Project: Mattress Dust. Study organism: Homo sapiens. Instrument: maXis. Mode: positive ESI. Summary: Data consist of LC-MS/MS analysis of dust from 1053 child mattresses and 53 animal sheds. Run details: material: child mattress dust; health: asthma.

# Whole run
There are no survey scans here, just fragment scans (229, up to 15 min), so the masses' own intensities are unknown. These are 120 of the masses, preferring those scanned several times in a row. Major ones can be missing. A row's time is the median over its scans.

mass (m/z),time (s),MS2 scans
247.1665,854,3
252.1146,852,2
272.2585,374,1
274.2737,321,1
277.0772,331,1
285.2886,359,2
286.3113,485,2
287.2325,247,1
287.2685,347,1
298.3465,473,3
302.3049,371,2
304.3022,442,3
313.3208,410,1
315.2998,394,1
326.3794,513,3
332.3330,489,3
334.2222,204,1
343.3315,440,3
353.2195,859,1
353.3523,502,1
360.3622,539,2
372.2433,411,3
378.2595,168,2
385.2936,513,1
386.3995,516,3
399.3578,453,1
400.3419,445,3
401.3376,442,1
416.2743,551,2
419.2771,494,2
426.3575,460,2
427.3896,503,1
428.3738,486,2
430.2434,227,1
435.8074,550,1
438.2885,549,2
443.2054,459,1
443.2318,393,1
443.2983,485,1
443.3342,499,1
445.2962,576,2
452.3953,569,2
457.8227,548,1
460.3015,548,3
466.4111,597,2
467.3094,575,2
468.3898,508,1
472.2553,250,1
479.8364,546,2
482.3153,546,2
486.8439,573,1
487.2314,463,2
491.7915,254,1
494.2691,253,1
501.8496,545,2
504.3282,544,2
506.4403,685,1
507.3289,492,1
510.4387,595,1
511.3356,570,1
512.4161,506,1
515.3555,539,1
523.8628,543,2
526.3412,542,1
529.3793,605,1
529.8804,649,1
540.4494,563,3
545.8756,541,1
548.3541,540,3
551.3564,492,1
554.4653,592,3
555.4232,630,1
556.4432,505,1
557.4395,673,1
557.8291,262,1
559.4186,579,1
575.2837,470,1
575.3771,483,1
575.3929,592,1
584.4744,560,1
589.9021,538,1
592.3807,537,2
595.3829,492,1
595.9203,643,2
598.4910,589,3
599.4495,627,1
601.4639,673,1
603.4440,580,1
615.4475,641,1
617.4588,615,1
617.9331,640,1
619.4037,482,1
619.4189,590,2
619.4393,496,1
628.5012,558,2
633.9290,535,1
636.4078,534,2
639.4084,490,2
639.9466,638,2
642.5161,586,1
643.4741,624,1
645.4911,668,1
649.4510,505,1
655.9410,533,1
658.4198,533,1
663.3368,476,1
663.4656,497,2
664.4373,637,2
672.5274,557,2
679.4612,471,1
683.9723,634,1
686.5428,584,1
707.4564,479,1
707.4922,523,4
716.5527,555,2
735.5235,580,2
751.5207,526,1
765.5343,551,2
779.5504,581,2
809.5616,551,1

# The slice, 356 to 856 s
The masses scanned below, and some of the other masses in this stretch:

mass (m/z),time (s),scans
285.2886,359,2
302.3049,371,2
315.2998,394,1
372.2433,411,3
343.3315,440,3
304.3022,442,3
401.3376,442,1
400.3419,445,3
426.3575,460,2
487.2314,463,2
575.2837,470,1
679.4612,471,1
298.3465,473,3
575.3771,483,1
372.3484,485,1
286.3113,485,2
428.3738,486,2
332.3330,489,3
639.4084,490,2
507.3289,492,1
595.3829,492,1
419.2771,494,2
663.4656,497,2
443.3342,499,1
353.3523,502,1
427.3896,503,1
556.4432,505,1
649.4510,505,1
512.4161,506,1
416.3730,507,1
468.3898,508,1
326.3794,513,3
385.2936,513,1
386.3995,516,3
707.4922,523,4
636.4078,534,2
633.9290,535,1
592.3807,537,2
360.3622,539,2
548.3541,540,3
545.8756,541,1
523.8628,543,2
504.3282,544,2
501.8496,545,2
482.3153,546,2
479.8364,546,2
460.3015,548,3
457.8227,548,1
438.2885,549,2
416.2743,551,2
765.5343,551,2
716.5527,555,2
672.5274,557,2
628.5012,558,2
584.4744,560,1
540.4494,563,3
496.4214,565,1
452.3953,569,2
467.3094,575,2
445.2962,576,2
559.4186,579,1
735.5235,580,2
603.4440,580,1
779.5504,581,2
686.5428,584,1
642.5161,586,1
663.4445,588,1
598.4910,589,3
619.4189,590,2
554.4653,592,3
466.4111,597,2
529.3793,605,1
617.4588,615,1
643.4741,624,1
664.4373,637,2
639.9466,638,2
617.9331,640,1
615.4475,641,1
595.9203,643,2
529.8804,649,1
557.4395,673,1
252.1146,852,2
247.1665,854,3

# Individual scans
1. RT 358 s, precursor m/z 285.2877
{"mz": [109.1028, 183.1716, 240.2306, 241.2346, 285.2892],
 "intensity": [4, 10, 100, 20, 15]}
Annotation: [M+H]+ of C17H36N2O; probably N-[3-(Dimethylamino)propyl]dodecanamide, CCCCCCCCCCCC(=O)NCCCN(C)C or a near isomer. Confidence 0.90. Class: Fatty Acyls.
Fragment ions: m/z 285.2892 C17H37N2O+ precursor | m/z 240.2306 C15H30NO+ (C2H7N lost) | m/z 109.1028 C8H13+

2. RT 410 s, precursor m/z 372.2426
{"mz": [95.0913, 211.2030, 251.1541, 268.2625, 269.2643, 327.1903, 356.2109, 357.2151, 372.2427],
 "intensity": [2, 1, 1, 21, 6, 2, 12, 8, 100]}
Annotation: Composition C25H30N3+; not identified further. This scan alone may not settle the call.

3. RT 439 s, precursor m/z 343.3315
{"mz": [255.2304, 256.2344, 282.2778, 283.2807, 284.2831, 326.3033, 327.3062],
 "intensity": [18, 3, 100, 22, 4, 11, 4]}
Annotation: Likely formula C20H42N2O2 ([M+H]+, ion C20H43N2O2+). Confidence 0.99.
Fragment ions: m/z 326.3033 C20H40NO2+ (NH3 lost) | m/z 282.2778 C18H36NO+ (C2H7NO lost) | m/z 255.2304 C16H31O2+ (C4H12N2 lost)

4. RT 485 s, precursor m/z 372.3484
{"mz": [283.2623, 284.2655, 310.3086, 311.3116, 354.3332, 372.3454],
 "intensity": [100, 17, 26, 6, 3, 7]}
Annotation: Likely formula C22H45NO3 ([M+H]+, ion C22H46NO3+). Confidence 0.82.
Fragment ions: m/z 372.3454 C22H46NO3+ precursor | m/z 310.3086 C20H40NO+ (C2H6O2 lost) | m/z 283.2623 C18H35O2+ (C4H11NO lost)
Candidates for C22H46NO3 [M]+, with the chance of each: 2-hexadecanoyloxyethyl-(2-hydroxyethyl)-dimethylazanium, CCCCCCCCCCCCCCCC(=O)OCC[N+](C)(C)CCO 11% | other 89%

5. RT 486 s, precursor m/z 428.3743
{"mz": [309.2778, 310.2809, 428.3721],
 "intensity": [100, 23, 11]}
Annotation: Tentatively CCCCCCCCC=CCCCCCCCC(=O)OCC[N+](C)(CCO)CCO or a related isomer (C25H50NO4, [M]+). Confidence 0.59.
Fragment ions: m/z 428.3721 C25H50NO4+ precursor | m/z 309.2778 C20H37O2+ (C5H13NO2 lost)

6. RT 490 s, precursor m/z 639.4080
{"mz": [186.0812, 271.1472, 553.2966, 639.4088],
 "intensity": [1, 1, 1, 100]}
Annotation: Best ion formula, uncertain: C33H60NaO10+. This scan alone may not settle the call. Confidence 0.74.
Fragment ions: m/z 639.4088 C33H60NaO10+ precursor | m/z 553.2966 C27H46NaO10+ (C6H14 lost)

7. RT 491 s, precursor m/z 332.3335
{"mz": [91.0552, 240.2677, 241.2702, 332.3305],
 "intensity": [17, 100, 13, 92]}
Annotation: Tentatively dodecyl-[(4-ethylphenyl)methyl]-dimethylazanium, CCCCCCCCCCCC[N+](C)(C)Cc1ccc(CC)cc1 or a related isomer (C23H42N, [M]+). This scan alone may not settle the call. Confidence 0.53.
Fragment ions: m/z 332.3305 C23H42N+ precursor | m/z 240.2677 C16H34N+ (C7H8 lost) | m/z 91.0552 C7H7+

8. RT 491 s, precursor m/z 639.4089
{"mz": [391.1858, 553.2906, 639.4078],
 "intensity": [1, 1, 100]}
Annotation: Best ion formula, uncertain: C33H60NaO10+. This scan alone may not settle the call.

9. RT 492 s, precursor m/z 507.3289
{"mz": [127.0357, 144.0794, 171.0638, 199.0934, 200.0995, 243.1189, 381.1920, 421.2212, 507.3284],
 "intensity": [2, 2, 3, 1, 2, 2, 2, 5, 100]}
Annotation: Likely CCCCCCCC(=O)OC1CCC2(C)OC2C(O)C2=C(C)C(=O)OC2(OC)CC(C)=CCCC1C (C29H46O7, [M+H]+). This scan alone may not settle the call. Confidence 0.75.
Fragment ions: m/z 507.3284 C29H47O7+ precursor | m/z 421.2212 C23H33O7+ (C6H14 lost) | m/z 381.1920 C20H29O7+ (C9H18 lost) | m/z 243.1189 C19H15+ | m/z 171.0638 C8H11O4+
Candidates for C29H46O7 [M+H]+, with the chance of each: CCCCCCCC(=O)OC1CCC2(C)OC2C(O)C2=C(C)C(=O)OC2(OC)CC(C)=CCCC1C 75% | other 25%

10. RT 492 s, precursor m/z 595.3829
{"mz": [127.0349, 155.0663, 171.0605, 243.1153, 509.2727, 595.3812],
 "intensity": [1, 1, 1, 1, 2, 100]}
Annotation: Composition C33H55O9+; not identified further.

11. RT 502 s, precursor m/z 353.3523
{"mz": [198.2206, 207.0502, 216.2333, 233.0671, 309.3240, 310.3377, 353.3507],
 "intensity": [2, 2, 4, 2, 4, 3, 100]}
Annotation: Likely formula C22H44N2O ([M+H]+, ion C22H45N2O+). This scan alone may not settle the call. Confidence 0.73.
Fragment ions: m/z 353.3507 C22H45N2O+ precursor | m/z 309.3240 C20H41N2+ (C2H4O lost) | m/z 216.2333 C13H30NO+ (C9H15N lost) | m/z 198.2206 C13H28N+ (C9H17NO lost)
Candidates, with the chance of each: 2-(2-heptadecyl-4,5-dihydroimidazol-1-yl)ethanol, CCCCCCCCCCCCCCCCCC1=NCCN1CCO as [M+H]+ 31% | CCCCCCCCCCCCCCCC1=NCC[N+]1(CC)CCO as [M]+ 3% | other 66%

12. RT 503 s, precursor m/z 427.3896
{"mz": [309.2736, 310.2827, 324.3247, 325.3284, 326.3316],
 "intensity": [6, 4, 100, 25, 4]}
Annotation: Tentatively carboxymethyl-dimethyl-[3-(octadecanoylamino)propyl]azanium, CCCCCCCCCCCCCCCCCC(=O)NCCC[N+](C)(C)CC(=O)[O-] or a related isomer (C25H50N2O3, [M+H]+). Confidence 0.69.
Fragment ions: m/z 324.3247 C21H42NO+ (C4H9NO2 lost)

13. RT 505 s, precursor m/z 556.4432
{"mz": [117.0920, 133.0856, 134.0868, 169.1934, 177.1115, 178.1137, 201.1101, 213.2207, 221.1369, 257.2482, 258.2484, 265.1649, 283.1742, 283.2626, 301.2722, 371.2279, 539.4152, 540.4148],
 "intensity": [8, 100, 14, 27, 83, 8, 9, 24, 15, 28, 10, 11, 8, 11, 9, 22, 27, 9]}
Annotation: Tentatively Octaethylene glycol monododecyl ether, CCCCCCCCCCCCOCCOCCOCCOCCOCCOCCOCCOCCO or a related isomer (C28H58O9, [M+NH4]+). Confidence 0.59.
Fragment ions: m/z 540.4148 C27H58NO9+ (CH4 lost) | m/z 539.4152 C28H59O9+ (NH3 lost) | m/z 371.2279 C16H35O9+ (C12H27N lost) | m/z 301.2722 C18H37O3+ | m/z 283.2626 C18H35O2+ | m/z 283.1742 C12H27O7+ | m/z 265.1649 C12H25O6+ | m/z 257.2482 C16H33O2+ | m/z 221.1369 C10H21O5+ | m/z 213.2207 C14H29O+ | m/z 201.1101 C10H17O4+ | m/z 177.1115 C8H17O4+ | m/z 169.1934 C12H25+ | m/z 133.0856 C6H13O3+ | m/z 117.0920 C6H13O2+

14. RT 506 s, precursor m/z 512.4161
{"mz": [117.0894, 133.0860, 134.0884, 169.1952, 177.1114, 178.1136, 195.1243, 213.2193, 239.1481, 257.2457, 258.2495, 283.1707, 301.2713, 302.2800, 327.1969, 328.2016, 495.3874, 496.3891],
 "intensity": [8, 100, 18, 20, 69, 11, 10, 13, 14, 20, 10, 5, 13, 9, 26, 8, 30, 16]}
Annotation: Tentatively Dodecylheptaglycol, CCCCCCCCCCCCOCCOCCOCCOCCOCCOCCOCCO or a related isomer (C26H54O8, [M+NH4]+). Confidence 0.64.
Fragment ions: m/z 496.3891 C25H54NO8+ (CH4 lost) | m/z 495.3874 C26H55O8+ (NH3 lost) | m/z 257.2457 C16H33O2+ | m/z 239.1481 C10H23O6+ | m/z 213.2193 C14H29O+ | m/z 195.1243 C8H19O5+ | m/z 177.1114 C8H17O4+ | m/z 169.1952 C12H25+ | m/z 133.0860 C6H13O3+ | m/z 117.0894 C6H13O2+

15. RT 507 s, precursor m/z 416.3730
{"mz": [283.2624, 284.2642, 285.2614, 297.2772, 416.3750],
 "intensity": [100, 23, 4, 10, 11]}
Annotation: Best ion formula, uncertain: C24H50NO4+. Confidence 0.71.
Fragment ions: m/z 416.3750 C24H50NO4+ precursor | m/z 297.2772 C19H37O2+ (C5H13NO2 lost) | m/z 283.2624 C18H35O2+ (C6H15NO2 lost)

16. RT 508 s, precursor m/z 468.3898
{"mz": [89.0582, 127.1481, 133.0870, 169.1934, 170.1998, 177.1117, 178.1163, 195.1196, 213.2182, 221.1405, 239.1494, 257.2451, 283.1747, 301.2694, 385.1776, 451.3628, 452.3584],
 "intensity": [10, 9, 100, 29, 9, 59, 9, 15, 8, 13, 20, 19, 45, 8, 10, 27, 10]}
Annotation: Tentatively Hexaethylene glycol monododecyl ether, CCCCCCCCCCCCOCCOCCOCCOCCOCCOCCO or a related isomer (C24H50O7, [M+NH4]+). Confidence 0.53.
Fragment ions: m/z 452.3584 C23H50NO7+ (CH4 lost) | m/z 451.3628 C24H51O7+ (NH3 lost) | m/z 283.1747 C12H27O7+ (C12H27N lost) | m/z 257.2451 C16H33O2+ | m/z 239.1494 C10H23O6+ | m/z 169.1934 C12H25+ | m/z 127.1481 C9H19+

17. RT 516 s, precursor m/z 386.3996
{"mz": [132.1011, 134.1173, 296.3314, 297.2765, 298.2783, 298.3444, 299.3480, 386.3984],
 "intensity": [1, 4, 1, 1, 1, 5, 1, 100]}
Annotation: Likely formula C24H52NO2 ([M]+, ion C24H52NO2+). Confidence 0.80.
Fragment ions: m/z 386.3984 C24H52NO2+ precursor | m/z 298.3444 C20H44N+ (C4H8O2 lost) | m/z 296.3314 C20H42N+ (C4H10O2 lost) | m/z 134.1173 C6H16NO2+ | m/z 132.1011 C6H14NO2+
Candidates for C24H52NO2 [M]+, with the chance of each: 2-(2-hydroxyethoxy)ethyl-dimethyl-octadecylazanium, CCCCCCCCCCCCCCCCCC[N+](C)(C)CCOCCO 17% | CCCCCCCCCCCCCCCCCC[N+](C)(C)CCC(O)CO (in silico) 5% | CCCCCCCCCCCCCCCCCC[N+](C)(C)CC(O)COC (in silico) 3% | other 75%

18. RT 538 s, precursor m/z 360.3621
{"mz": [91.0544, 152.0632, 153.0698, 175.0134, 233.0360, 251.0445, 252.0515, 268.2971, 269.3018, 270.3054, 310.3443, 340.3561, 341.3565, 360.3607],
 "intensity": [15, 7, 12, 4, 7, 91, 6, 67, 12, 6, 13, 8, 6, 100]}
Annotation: Composition C25H46N+; not identified further.

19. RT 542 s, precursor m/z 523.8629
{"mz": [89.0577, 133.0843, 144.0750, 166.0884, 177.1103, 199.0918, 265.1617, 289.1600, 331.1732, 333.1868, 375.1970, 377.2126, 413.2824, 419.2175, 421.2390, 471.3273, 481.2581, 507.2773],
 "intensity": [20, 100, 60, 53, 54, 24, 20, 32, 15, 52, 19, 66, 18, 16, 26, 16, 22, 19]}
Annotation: By mass alone: 144.0750 C5H10N3O2+, 89.0577 C4H9O2+.

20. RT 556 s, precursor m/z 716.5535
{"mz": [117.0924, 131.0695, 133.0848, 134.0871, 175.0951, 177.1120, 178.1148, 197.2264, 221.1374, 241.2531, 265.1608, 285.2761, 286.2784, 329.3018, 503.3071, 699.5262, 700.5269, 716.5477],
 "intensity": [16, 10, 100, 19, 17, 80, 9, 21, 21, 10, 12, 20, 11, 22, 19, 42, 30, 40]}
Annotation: Best ion formula, uncertain: C36H78NO12+. Confidence 0.87. Class: Organooxygen compounds.
Fragment ions: m/z 716.5477 C36H78NO12+ precursor | m/z 700.5269 C35H74NO12+ (CH4 lost) | m/z 699.5262 C36H75O12+ (NH3 lost) | m/z 503.3071 C22H47O12+ | m/z 329.3018 C20H41O3+ | m/z 285.2761 C18H37O2+ | m/z 265.1608 C19H21O+ | m/z 241.2531 C16H33O+ | m/z 221.1374 C10H21O5+ | m/z 197.2264 C14H29+ | m/z 177.1120 C8H17O4+ | m/z 175.0951 C8H15O4+ | m/z 133.0848 C6H13O3+ | m/z 131.0695 C6H11O3+ | m/z 117.0924 C6H13O2+

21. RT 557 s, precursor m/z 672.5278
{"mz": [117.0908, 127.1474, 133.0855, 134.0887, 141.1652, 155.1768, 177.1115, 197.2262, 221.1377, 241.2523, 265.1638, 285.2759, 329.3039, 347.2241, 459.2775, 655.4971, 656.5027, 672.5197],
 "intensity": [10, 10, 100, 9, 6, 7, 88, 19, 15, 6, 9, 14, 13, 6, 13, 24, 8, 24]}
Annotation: Tentatively CCCCCCCCCCCCCCOCCOCCOCCOCCOCCOCCOCCOCCOCCOCCO or a related isomer (C34H70O11, [M+NH4]+). Confidence 0.51. Class: Organooxygen compounds.
Fragment ions: m/z 672.5197 C34H74NO11+ precursor | m/z 655.4971 C34H71O11+ (NH3 lost) | m/z 459.2775 C20H43O11+ | m/z 329.3039 C20H41O3+ | m/z 285.2759 C18H37O2+ | m/z 265.1638 C12H25O6+ | m/z 241.2523 C16H33O+ | m/z 221.1377 C10H21O5+ | m/z 197.2262 C14H29+ | m/z 177.1115 C8H17O4+ | m/z 141.1652 C10H21+ | m/z 133.0855 C6H13O3+ | m/z 127.1474 C9H19+ | m/z 117.0908 C6H13O2+

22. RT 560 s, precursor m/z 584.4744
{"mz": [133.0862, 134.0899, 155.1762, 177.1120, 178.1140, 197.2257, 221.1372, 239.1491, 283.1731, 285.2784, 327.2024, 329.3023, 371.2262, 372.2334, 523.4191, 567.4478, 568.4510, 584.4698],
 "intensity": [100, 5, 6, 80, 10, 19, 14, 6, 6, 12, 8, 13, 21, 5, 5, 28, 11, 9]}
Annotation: Tentatively CCCCCCCCCCCCCCOCCOCCOCCOCCOCCOCCOCCOCCO or a related isomer (C30H62O9, [M+NH4]+). Confidence 0.52.
Fragment ions: m/z 584.4698 C30H66NO9+ precursor | m/z 567.4478 C30H63O9+ (NH3 lost) | m/z 523.4191 C28H59O8+ (C2H7NO lost) | m/z 371.2262 C16H35O9+ | m/z 327.2024 C14H31O8+ | m/z 285.2784 C18H37O2+ | m/z 283.1731 C12H27O7+ | m/z 239.1491 C10H23O6+ | m/z 221.1372 C10H21O5+ | m/z 197.2257 C14H29+ | m/z 177.1120 C8H17O4+ | m/z 133.0862 C6H13O3+

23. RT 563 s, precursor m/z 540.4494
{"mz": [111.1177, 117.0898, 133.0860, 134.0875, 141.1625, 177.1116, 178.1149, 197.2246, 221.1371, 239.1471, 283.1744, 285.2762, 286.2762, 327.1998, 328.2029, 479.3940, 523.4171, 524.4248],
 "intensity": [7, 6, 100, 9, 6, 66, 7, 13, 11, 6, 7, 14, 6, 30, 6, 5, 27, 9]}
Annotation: Likely formula C28H58O8 ([M+NH4]+, ion C28H62NO8+). This scan alone may not settle the call. Confidence 0.84.
Fragment ions: m/z 523.4171 C28H59O8+ (NH3 lost) | m/z 479.3940 C26H55O7+ (C2H7NO lost) | m/z 327.1998 C14H31O8+ | m/z 286.2762 C17H36NO2+ | m/z 285.2762 C18H37O2+ | m/z 283.1744 C12H27O7+ | m/z 239.1471 C10H23O6+ | m/z 197.2246 C14H29+ | m/z 141.1625 C10H21+ | m/z 117.0898 C6H13O2+ | m/z 111.1177 C8H15+
Candidates for C28H58O8 [M+NH4]+, with the chance of each: CCCCCCCCCCCCCCOCCOCCOCCOCCOCCOCCOCCO 36% | other 64%

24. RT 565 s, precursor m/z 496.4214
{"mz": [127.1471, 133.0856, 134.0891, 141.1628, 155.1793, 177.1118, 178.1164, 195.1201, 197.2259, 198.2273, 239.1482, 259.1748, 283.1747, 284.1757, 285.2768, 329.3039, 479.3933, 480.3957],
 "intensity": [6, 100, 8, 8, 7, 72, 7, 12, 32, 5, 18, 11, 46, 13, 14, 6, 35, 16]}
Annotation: Likely formula C26H54O7 ([M+NH4]+, ion C26H58NO7+). This scan alone may not settle the call. Confidence 0.82.
Fragment ions: m/z 479.3933 C26H55O7+ (NH3 lost) | m/z 283.1747 C12H27O7+ | m/z 239.1482 C10H23O6+ | m/z 197.2259 C14H29+ | m/z 155.1793 C11H23+ | m/z 141.1628 C10H21+ | m/z 127.1471 C9H19+
Candidates for C26H54O7 [M+NH4]+, with the chance of each: 3,6,9,12,15,18-Hexaoxadotriacontan-1-ol, CCCCCCCCCCCCCCOCCOCCOCCOCCOCCOCCO 35% | CCCCCCCCCCCCC(C)OCCOCCOCCOCCOCCOCCO (in silico) 6% | other 59%

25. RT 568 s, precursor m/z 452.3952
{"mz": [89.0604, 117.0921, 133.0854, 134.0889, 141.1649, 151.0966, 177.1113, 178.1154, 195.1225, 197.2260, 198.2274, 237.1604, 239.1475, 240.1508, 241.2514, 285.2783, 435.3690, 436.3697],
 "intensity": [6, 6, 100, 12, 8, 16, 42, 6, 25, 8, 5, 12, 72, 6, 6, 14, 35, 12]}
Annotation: Tentatively CCCCCCCCCCCCCCOCCOCCOCCOCCOCCO or a related isomer (C24H50O6, [M+NH4]+). Confidence 0.50.
Fragment ions: m/z 435.3690 C24H51O6+ (NH3 lost) | m/z 241.2514 C16H33O+ | m/z 239.1475 C10H23O6+ | m/z 197.2260 C14H29+ | m/z 195.1225 C8H19O5+ | m/z 151.0966 C6H15O4+ | m/z 141.1649 C10H21+ | m/z 117.0921 C6H13O2+
Candidates for C24H50O6 [M+NH4]+, with the chance of each: CCCCCCCCCCCCCCOCCOCCOCCOCCOCCO 43% | CCCCCCCCCCCCC(C)OCCOCCOCCOCCOCCO (in silico) 5% | other 52%

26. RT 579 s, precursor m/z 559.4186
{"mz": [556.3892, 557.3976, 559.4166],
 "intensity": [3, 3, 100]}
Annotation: Best ion formula, uncertain: C29H60NaO8+. This scan alone may not settle the call.

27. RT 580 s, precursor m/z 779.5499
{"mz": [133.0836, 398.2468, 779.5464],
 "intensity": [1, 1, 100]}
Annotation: Composition C39H80NaO13+; not identified further. This ion alone may not settle the call.

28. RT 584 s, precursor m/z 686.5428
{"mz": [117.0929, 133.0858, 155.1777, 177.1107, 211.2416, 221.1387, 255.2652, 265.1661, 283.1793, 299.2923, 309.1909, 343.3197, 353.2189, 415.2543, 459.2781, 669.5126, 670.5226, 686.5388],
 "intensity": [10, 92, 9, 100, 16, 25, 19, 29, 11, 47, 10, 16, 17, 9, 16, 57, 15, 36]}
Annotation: Likely formula C35H72O11 ([M+NH4]+, ion C35H76NO11+). Confidence 0.81.
Fragment ions: m/z 686.5388 C35H76NO11+ precursor | m/z 669.5126 C35H73O11+ (NH3 lost) | m/z 459.2781 C20H43O11+ | m/z 415.2543 C18H39O10+ | m/z 353.2189 C16H33O8+ | m/z 343.3197 C21H43O3+ | m/z 309.1909 C14H29O7+ | m/z 299.2923 C19H39O2+ | m/z 265.1661 C12H25O6+ | m/z 255.2652 C17H35O+ | m/z 221.1387 C10H21O5+ | m/z 211.2416 C15H31+ | m/z 177.1107 C8H17O4+ | m/z 155.1777 C11H23+ | m/z 133.0858 C6H13O3+
Candidates for C35H72O11 [M+NH4]+, with the chance of each: CCCCCCCCCCCCCCCOCCOCCOCCOCCOCCOCCOCCOCCOCCOCCO 45% | other 55%

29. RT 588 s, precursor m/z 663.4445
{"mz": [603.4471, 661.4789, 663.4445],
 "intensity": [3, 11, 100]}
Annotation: Composition C33H68KO10+; not identified further. This ion alone may not settle the call.

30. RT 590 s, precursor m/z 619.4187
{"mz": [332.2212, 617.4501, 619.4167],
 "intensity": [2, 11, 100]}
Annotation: Composition C31H64KO9+; not identified further. This ion alone may not settle the call.

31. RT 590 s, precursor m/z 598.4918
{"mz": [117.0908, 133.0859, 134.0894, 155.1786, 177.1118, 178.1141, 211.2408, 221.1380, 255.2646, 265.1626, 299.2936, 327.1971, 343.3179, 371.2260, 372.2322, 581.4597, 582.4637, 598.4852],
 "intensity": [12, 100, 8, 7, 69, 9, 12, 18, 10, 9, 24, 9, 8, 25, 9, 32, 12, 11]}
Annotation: Tentatively CCCCCCCCCCCCCCCOCCOCCOCCOCCOCCOCCOCCOCCO or a related isomer (C31H64O9, [M+NH4]+). Confidence 0.51.
Fragment ions: m/z 598.4852 C31H68NO9+ precursor | m/z 581.4597 C31H65O9+ (NH3 lost) | m/z 371.2260 C16H35O9+ | m/z 299.2936 C19H39O2+ | m/z 265.1626 C12H25O6+ | m/z 211.2408 C15H31+ | m/z 155.1786 C11H23+ | m/z 117.0908 C6H13O2+
Candidates for C31H64O9 [M+NH4]+, with the chance of each: CCCCCCCCCCCCCCCOCCOCCOCCOCCOCCOCCOCCOCCO 41% | other 59%

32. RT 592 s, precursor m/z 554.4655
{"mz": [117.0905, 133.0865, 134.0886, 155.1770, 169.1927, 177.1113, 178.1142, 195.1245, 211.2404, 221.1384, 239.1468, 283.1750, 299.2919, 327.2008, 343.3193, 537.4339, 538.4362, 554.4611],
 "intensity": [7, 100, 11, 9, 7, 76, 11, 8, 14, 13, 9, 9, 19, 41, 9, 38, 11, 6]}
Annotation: Tentatively CCCCCCCCCCCCCCCOCCOCCOCCOCCOCCOCCOCCO or a related isomer (C29H60O8, [M+NH4]+). Confidence 0.54. Class: Organooxygen compounds.
Fragment ions: m/z 554.4611 C29H64NO8+ precursor | m/z 537.4339 C29H61O8+ (NH3 lost) | m/z 327.2008 C14H31O8+ | m/z 299.2919 C19H39O2+ | m/z 283.1750 C12H27O7+ | m/z 239.1468 C10H23O6+ | m/z 211.2404 C15H31+ | m/z 195.1245 C8H19O5+ | m/z 117.0905 C6H13O2+

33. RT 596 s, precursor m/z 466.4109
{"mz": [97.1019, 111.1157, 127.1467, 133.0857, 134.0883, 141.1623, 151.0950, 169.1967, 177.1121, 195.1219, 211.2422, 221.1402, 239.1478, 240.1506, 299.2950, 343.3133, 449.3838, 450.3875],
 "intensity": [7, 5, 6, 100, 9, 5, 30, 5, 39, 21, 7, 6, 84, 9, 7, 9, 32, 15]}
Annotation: Tentatively CCCCCCCCCCCCCCCOCCOCCOCCOCCOCCO or a related isomer (C25H52O6, [M+NH4]+). Confidence 0.53.
Fragment ions: m/z 449.3838 C25H53O6+ (NH3 lost) | m/z 239.1478 C10H23O6+ | m/z 211.2422 C15H31+ | m/z 195.1219 C8H19O5+ | m/z 169.1967 C12H25+ | m/z 151.0950 C6H15O4+ | m/z 141.1623 C10H21+ | m/z 127.1467 C9H19+ | m/z 111.1157 C8H15+ | m/z 97.1019 C7H13+

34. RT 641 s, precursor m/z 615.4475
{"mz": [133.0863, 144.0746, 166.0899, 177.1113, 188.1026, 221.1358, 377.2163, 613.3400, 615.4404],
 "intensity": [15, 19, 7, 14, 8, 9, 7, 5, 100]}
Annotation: Likely formula C32H64O9 ([M+Na]+, ion C32H64NaO9+). This ion alone may not settle the call. Confidence 0.80.

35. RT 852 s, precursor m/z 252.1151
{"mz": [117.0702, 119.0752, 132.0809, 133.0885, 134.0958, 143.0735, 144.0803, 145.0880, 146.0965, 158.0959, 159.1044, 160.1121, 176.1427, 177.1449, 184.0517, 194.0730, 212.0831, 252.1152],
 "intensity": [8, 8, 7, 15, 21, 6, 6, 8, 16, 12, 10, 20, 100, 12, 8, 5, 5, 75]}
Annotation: Tentative formulas, best first: C14H19ClNO+ 0.19; C12H18N3OS+ 0.08.

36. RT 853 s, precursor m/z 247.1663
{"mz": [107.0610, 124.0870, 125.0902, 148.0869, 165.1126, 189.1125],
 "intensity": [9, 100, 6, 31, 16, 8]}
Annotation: Best ion formula, uncertain: C12H19N6+. Confidence 0.74.
Fragment ions: m/z 189.1125 C10H13N4+ (C2H6N2 lost) | m/z 165.1126 C8H13N4+ (C4H6N2 lost) | m/z 148.0869 C8H10N3+ (C4H9N3 lost) | m/z 124.0870 C6H10N3+ (C6H9N3 lost) | m/z 107.0610 C6H7N2+ (C6H12N4 lost)

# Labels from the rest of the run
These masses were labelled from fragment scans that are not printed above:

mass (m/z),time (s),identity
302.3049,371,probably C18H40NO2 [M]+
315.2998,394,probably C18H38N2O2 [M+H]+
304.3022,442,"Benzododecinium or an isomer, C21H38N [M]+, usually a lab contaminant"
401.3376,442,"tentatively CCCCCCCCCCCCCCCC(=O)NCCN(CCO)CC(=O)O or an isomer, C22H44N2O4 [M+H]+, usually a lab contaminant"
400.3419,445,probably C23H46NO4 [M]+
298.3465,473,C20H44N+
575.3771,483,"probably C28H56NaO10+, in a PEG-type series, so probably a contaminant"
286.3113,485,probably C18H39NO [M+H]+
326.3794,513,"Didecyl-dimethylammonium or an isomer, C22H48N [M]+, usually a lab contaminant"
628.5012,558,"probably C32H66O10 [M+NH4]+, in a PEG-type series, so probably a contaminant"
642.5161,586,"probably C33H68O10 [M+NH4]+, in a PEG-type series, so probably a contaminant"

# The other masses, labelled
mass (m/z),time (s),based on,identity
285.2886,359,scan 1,"likely N-[3-(Dimethylamino)propyl]dodecanamide or an isomer, C17H36N2O [M+H]+, usually a lab contaminant"
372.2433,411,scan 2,probably C25H30N3+
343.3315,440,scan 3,probably C20H42N2O2 [M+H]+
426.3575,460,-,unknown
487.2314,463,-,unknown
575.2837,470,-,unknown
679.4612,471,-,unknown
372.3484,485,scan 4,probably C22H45NO3 [M+H]+
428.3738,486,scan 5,"tentatively CCCCCCCCC=CCCCCCCCC(=O)OCC[N+](C)(CCO)CCO or an isomer, C25H50NO4 [M]+, usually a lab contaminant"
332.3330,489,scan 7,"tentatively dodecyl-[(4-ethylphenyl)methyl]-dimethylazanium or an isomer, C23H42N [M]+, usually a lab contaminant"
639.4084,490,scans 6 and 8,tentatively C33H60NaO10+
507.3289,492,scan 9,"likely CCCCCCCC(=O)OC1CCC2(C)OC2C(O)C2=C(C)C(=O)OC2(OC)CC(C)=CCCC1C, C29H46O7 [M+H]+"
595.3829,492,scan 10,probably C33H55O9+
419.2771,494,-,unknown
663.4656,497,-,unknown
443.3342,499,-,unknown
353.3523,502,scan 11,probably C22H44N2O [M+H]+
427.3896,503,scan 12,"tentatively carboxymethyl-dimethyl-[3-(octadecanoylamino)propyl]azanium or an isomer, C25H50N2O3 [M+H]+, usually a lab contaminant"
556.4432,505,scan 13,"tentatively Octaethylene glycol monododecyl ether or an isomer, C28H58O9 [M+NH4]+, usually a lab contaminant"
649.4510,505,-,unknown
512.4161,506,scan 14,"tentatively Dodecylheptaglycol or an isomer, C26H54O8 [M+NH4]+, usually a lab contaminant"
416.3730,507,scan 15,tentatively C24H50NO4+
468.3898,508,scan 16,"tentatively Hexaethylene glycol monododecyl ether or an isomer, C24H50O7 [M+NH4]+, usually a lab contaminant"
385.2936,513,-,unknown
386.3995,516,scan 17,probably C24H52NO2 [M]+
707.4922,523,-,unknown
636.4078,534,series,"likely an ethoxylated polymer, one of a series with steps of C2H4O"
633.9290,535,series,"likely an ethoxylated polymer, one of a series with steps of C2H4O"
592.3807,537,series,"likely an ethoxylated polymer, one of a series with steps of C2H4O"
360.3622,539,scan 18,probably C25H46N+
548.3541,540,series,"likely an ethoxylated polymer, one of a series with steps of C2H4O"
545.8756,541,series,"likely an ethoxylated polymer, one of a series with steps of C2H4O"
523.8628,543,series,"likely an ethoxylated polymer, one of a series with steps of C2H4O"
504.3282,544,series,"likely an ethoxylated polymer, one of a series with steps of C2H4O"
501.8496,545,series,"likely an ethoxylated polymer, one of a series with steps of C2H4O"
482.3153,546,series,"likely an ethoxylated polymer, one of a series with steps of C2H4O"
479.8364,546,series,"likely an ethoxylated polymer, one of a series with steps of C2H4O"
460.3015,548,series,"likely an ethoxylated polymer, one of a series with steps of C2H4O"
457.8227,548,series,"likely an ethoxylated polymer, one of a series with steps of C2H4O"
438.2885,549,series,"likely an ethoxylated polymer, one of a series with steps of C2H4O"
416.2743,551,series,"likely an ethoxylated polymer, one of a series with steps of C2H4O"
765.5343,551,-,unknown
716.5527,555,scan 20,"tentatively C36H78NO12+, in a PEG-type series, so probably a contaminant"
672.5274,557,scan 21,"tentatively CCCCCCCCCCCCCCOCCOCCOCCOCCOCCOCCOCCOCCOCCOCCO or an isomer, C34H70O11 [M+NH4]+, usually a lab contaminant"
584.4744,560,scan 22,"tentatively CCCCCCCCCCCCCCOCCOCCOCCOCCOCCOCCOCCOCCO or an isomer, C30H62O9 [M+NH4]+, usually a lab contaminant"
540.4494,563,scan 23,"probably C28H58O8 [M+NH4]+, in a PEG-type series, so probably a contaminant"
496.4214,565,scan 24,"probably C26H54O7 [M+NH4]+, in a PEG-type series, so probably a contaminant"
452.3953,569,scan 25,"tentatively CCCCCCCCCCCCCCOCCOCCOCCOCCOCCO or an isomer, C24H50O6 [M+NH4]+, usually a lab contaminant"
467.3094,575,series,"likely an ethoxylated polymer, one of a series with steps of C2H4O"
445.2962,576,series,"likely an ethoxylated polymer, one of a series with steps of C2H4O"
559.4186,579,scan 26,tentatively C29H60NaO8+
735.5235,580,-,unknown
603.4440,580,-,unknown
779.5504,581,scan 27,probably C39H80NaO13+
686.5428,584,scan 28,"probably C35H72O11 [M+NH4]+, in a PEG-type series, so probably a contaminant"
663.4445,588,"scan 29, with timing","probably [M+K]+ of the molecule that gives 642.5161 (C33H68O10), in a PEG-type series, so probably a contaminant"
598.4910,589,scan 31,"tentatively CCCCCCCCCCCCCCCOCCOCCOCCOCCOCCOCCOCCOCCO or an isomer, C31H64O9 [M+NH4]+, usually a lab contaminant"
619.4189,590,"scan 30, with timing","probably [M+K]+ of the molecule that gives 598.4910 (tentatively CCCCCCCCCCCCCCCOCCOCCOCCOCCOCCOCCOCCOCCO or an isomer), usually a lab contaminant"
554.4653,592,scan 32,"tentatively CCCCCCCCCCCCCCCOCCOCCOCCOCCOCCOCCOCCO or an isomer, C29H60O8 [M+NH4]+, usually a lab contaminant"
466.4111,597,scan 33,"tentatively CCCCCCCCCCCCCCCOCCOCCOCCOCCOCCO or an isomer, C25H52O6 [M+NH4]+, usually a lab contaminant"
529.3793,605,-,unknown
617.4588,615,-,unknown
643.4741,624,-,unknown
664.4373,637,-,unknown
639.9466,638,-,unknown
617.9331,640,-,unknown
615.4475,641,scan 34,probably C32H64O9 [M+Na]+
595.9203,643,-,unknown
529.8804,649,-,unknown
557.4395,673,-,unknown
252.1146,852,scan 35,unknown
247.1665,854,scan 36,tentatively C12H19N6+

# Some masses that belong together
- At 586 s, 2 masses probably come from one molecule, C33H68O10, in a PEG-type series, so probably a contaminant: 642.5161 [M+NH4]+ and 663.4445 [M+K]+.
- At 589 s, 2 masses probably come from one molecule, tentatively CCCCCCCCCCCCCCCOCCOCCOCCOCCOCCOCCOCCOCCO or an isomer (C31H64O9), usually a lab contaminant: 598.4910 [M+NH4]+ and 619.4189 [M+K]+.